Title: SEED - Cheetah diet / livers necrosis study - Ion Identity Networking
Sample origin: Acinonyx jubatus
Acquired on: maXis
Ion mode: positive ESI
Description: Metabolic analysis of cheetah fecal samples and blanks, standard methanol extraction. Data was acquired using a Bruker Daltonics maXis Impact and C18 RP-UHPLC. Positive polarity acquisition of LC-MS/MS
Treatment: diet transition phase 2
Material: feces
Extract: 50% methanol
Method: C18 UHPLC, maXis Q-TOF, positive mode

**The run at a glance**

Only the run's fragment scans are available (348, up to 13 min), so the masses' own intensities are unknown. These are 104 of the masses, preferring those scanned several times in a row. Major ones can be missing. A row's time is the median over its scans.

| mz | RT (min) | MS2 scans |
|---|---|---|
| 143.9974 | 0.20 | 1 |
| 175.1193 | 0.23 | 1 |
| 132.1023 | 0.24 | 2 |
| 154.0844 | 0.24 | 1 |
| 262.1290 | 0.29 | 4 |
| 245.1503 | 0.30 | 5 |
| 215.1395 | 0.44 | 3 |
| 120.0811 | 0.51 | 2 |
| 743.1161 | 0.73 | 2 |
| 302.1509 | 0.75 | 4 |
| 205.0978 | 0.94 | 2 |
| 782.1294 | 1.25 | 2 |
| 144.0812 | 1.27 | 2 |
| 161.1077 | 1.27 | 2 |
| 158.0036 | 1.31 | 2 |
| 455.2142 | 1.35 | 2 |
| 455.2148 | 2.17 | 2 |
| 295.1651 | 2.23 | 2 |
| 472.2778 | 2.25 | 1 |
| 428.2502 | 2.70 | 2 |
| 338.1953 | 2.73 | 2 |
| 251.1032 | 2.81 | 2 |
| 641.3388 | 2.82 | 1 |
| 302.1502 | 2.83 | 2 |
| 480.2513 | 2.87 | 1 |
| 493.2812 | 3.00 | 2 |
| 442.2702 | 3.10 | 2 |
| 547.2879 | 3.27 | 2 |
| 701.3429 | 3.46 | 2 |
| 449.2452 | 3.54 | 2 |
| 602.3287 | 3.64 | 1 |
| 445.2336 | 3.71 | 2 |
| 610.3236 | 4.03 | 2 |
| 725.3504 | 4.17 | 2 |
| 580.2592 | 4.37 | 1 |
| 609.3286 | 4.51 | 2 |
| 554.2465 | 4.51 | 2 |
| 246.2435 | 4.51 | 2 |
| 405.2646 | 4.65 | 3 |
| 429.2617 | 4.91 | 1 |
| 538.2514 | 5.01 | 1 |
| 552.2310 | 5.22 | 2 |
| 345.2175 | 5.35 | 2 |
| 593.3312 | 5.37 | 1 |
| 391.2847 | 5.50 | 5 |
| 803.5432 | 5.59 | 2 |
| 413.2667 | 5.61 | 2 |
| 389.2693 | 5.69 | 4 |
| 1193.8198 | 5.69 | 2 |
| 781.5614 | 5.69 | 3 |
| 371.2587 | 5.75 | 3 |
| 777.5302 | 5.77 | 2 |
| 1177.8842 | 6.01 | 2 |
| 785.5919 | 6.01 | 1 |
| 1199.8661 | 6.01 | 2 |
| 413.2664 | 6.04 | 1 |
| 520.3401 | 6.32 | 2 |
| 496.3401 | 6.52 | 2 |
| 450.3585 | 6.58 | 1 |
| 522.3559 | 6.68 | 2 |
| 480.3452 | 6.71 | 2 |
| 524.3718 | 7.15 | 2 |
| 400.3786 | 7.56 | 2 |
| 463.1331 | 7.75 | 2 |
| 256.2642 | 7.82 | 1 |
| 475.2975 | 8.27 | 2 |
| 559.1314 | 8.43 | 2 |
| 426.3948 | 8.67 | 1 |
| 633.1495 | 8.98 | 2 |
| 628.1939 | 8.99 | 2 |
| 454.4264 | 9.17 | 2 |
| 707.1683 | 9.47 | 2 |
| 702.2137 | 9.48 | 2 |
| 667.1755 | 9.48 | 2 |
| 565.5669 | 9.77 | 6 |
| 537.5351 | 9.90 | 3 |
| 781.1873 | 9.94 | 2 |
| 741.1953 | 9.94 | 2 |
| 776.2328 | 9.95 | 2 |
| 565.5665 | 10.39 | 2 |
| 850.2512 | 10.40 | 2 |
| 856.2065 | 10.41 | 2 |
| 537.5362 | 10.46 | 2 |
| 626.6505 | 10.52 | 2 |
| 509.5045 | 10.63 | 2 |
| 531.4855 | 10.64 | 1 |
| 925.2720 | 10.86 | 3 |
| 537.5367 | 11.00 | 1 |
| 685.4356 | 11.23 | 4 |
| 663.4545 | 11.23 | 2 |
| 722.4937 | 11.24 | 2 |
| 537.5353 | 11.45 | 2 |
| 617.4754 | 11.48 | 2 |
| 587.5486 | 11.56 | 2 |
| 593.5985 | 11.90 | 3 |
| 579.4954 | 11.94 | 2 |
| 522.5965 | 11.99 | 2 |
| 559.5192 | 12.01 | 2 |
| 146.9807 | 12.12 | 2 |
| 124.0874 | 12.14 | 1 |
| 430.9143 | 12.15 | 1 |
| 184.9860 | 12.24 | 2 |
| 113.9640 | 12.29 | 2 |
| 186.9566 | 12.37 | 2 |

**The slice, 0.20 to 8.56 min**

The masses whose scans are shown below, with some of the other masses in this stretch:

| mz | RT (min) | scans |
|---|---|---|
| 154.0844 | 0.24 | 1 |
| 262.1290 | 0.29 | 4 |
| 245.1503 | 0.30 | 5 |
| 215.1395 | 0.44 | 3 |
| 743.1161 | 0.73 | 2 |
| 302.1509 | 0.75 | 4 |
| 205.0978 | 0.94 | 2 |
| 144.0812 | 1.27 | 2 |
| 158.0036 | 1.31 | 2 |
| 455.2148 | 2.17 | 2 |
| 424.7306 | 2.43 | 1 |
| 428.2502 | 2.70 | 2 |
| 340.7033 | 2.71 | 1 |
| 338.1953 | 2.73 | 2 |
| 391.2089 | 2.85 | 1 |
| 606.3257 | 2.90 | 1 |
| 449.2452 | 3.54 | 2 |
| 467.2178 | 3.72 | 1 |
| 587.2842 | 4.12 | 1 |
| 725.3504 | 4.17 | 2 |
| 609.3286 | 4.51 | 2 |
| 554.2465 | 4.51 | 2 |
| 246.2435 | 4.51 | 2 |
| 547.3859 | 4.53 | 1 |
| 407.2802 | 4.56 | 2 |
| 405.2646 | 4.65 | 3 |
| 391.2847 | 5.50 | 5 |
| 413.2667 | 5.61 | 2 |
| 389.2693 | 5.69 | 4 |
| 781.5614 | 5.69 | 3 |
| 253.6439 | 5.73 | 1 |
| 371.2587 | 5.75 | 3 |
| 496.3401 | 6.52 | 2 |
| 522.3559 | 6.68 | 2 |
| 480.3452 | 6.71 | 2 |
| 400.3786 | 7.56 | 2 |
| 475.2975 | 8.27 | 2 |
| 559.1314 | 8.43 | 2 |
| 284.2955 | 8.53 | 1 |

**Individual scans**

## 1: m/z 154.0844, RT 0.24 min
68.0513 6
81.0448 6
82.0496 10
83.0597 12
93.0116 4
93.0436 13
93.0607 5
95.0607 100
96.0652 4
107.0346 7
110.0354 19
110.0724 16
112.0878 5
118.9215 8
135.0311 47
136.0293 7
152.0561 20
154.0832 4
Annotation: Tentative composition C6H13NNaO2+. This ion alone may not settle the call. Much of the strong signal is not assigned to this ion.

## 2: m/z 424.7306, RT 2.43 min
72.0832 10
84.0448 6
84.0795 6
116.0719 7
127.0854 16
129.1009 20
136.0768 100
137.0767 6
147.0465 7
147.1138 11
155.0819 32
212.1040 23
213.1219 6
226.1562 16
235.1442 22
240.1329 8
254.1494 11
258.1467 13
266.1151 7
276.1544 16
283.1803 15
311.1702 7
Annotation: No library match. Formula: undetermined. By mass alone: 155.0819 C7H11N2O2+, 136.0768 C8H10NO+, 84.0448 C4H6NO+. Often a marker: 136.0768 (tyrosine immonium); isomers are possible.

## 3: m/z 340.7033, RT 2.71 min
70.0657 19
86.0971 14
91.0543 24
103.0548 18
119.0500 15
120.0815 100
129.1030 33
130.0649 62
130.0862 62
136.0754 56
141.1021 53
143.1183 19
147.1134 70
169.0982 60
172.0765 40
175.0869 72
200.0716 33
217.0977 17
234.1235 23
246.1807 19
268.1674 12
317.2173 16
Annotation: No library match. Formula: undetermined. By mass alone: 130.0649 C9H8N+, 129.1030 C6H13N2O+, 120.0815 C8H10N+, 91.0543 C7H7+, 70.0657 C4H8N+. Often a marker: 130.0649 (indole methylene), 120.0815 (phenylalanine immonium), 91.0543 (benzyl or tropylium); isomers are possible.

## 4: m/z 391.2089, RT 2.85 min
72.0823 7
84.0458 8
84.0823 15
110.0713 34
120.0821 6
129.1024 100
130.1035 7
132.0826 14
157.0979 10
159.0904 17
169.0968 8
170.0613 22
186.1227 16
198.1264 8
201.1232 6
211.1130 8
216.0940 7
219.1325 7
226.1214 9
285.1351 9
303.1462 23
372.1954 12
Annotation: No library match. Formula: undetermined. By mass alone: 157.0979 C7H13N2O2+, 129.1024 C6H13N2O+, 110.0713 C5H8N3+. Often a marker: 110.0713 (histidine immonium); isomers are possible.

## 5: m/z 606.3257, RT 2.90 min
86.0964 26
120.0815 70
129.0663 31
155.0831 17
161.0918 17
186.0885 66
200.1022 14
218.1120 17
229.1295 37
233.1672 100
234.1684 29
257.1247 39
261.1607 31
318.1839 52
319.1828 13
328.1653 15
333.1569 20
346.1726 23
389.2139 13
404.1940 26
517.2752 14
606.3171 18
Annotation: Peaks explained: 229.1295 C9H17N4O3+, 186.0885 C7H12N3O3+, 129.0663 C5H9N2O2+, 120.0815 C8H10N+. Ion C28H44N7O8+, likely [M+H]+ of C28H43N7O8; structure open. Class: Polypeptides.

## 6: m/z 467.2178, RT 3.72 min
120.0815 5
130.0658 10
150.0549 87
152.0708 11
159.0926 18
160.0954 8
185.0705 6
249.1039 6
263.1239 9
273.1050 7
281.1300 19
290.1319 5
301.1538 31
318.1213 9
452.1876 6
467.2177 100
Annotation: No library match. Formula: undetermined. By mass alone: 159.0926 C10H11N2+, 130.0658 C9H8N+, 120.0815 C8H10N+. Often a marker: 159.0926 (tryptophan immonium); isomers are possible.

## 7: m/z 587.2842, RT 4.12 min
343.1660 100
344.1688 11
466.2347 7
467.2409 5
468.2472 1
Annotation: Fragments: 466.2347 C26H32N3O5+, 343.1660 C19H23N2O4+. Ion C33H39N4O6+, likely [M+H]+ of C33H38N4O6; structure open.
Possible structures for C33H38N4O6 [M+H]+ (probability):
C=CC1=C(C)C(Cc2[nH]c(C=C3N=C(CC4NC(=O)C(C)=C4C=C)C(C)=C3CCC(=O)O)c(CCC(=O)O)c2C)NC1=O (in silico), p=12%
none of these, p=88%

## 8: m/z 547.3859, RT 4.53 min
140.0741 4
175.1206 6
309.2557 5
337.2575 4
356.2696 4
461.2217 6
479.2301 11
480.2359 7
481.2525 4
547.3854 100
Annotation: Tentative composition C30H51N4O5+. This ion alone may not settle the call.

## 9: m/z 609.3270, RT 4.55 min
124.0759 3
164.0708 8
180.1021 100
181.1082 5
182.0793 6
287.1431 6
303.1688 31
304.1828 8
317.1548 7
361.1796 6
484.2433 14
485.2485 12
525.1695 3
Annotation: Assigned product ions: 317.1548 C22H21O2+, 287.1431 C21H19O+, 180.1021 C10H14NO2+, 164.0708 C9H10NO2+. Ion C33H45N4O7+, likely [M+H]+ of C33H44N4O7; structure open. Class: Tetrapyrroles and derivatives.

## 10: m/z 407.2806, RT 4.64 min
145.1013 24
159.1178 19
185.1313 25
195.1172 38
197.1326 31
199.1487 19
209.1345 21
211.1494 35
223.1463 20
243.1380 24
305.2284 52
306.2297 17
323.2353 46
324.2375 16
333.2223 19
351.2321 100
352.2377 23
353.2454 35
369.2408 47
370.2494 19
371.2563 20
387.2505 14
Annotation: Ion formula C24H39O5+; adduct and structure open. This scan alone may not settle the call.

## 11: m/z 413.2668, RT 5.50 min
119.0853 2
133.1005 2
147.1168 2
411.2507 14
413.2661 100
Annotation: Ion formula C24H38NaO4+; adduct and structure open. This scan alone may not settle the call.

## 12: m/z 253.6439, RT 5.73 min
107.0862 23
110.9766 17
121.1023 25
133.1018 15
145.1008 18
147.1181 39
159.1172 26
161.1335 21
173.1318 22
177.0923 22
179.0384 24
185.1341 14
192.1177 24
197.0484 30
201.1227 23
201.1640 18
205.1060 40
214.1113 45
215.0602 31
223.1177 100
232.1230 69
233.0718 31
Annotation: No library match. Formula: undetermined.

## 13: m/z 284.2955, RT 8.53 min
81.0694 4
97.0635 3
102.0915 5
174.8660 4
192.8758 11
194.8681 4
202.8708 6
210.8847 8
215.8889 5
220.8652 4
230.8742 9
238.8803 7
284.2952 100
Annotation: Assigned product ions: 102.0915 C5H12NO+, 81.0694 C6H9+. Tentative composition C18H38NO+.

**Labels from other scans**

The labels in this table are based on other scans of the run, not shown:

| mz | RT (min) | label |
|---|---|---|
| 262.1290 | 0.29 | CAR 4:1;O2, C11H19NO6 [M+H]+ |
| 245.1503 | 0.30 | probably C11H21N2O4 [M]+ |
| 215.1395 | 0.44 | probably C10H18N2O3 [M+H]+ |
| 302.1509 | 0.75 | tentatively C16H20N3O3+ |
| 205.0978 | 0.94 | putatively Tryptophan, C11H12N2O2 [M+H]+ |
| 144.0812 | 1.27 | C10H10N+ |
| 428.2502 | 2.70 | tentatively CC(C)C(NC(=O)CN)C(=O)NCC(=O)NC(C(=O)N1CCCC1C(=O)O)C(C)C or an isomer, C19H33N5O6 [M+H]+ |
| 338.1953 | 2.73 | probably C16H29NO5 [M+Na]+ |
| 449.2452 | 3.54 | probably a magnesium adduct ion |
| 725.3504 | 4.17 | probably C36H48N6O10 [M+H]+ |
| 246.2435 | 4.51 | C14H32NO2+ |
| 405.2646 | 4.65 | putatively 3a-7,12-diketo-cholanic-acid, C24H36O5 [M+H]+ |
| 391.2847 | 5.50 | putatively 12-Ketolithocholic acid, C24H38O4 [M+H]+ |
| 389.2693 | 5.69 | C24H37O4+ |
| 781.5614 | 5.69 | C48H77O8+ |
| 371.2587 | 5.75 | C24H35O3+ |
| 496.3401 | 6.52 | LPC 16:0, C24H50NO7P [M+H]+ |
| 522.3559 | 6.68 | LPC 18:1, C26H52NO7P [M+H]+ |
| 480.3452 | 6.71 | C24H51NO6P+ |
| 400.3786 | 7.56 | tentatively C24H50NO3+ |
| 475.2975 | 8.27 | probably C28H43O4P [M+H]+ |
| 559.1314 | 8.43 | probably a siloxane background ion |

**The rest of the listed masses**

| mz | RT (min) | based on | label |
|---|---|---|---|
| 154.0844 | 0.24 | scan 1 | tentatively C6H13NNaO2+ (the spectrum may be mixed) |
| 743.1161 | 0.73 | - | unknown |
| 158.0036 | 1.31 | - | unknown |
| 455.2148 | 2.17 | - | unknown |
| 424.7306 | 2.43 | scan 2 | unknown |
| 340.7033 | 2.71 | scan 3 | unknown |
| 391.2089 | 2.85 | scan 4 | unknown |
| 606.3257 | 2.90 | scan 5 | probably C28H43N7O8 [M+H]+ |
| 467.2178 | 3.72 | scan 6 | unknown |
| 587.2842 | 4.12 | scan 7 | probably C33H38N4O6 [M+H]+ |
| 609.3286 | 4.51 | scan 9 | probably C33H44N4O7 [M+H]+ |
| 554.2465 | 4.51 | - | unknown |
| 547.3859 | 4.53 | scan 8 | tentatively C30H51N4O5+ |
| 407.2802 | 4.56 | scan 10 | probably C24H39O5+ |
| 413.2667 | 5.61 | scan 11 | probably C24H38NaO4+ |
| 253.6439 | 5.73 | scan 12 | unknown |
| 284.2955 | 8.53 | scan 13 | tentatively C18H38NO+ |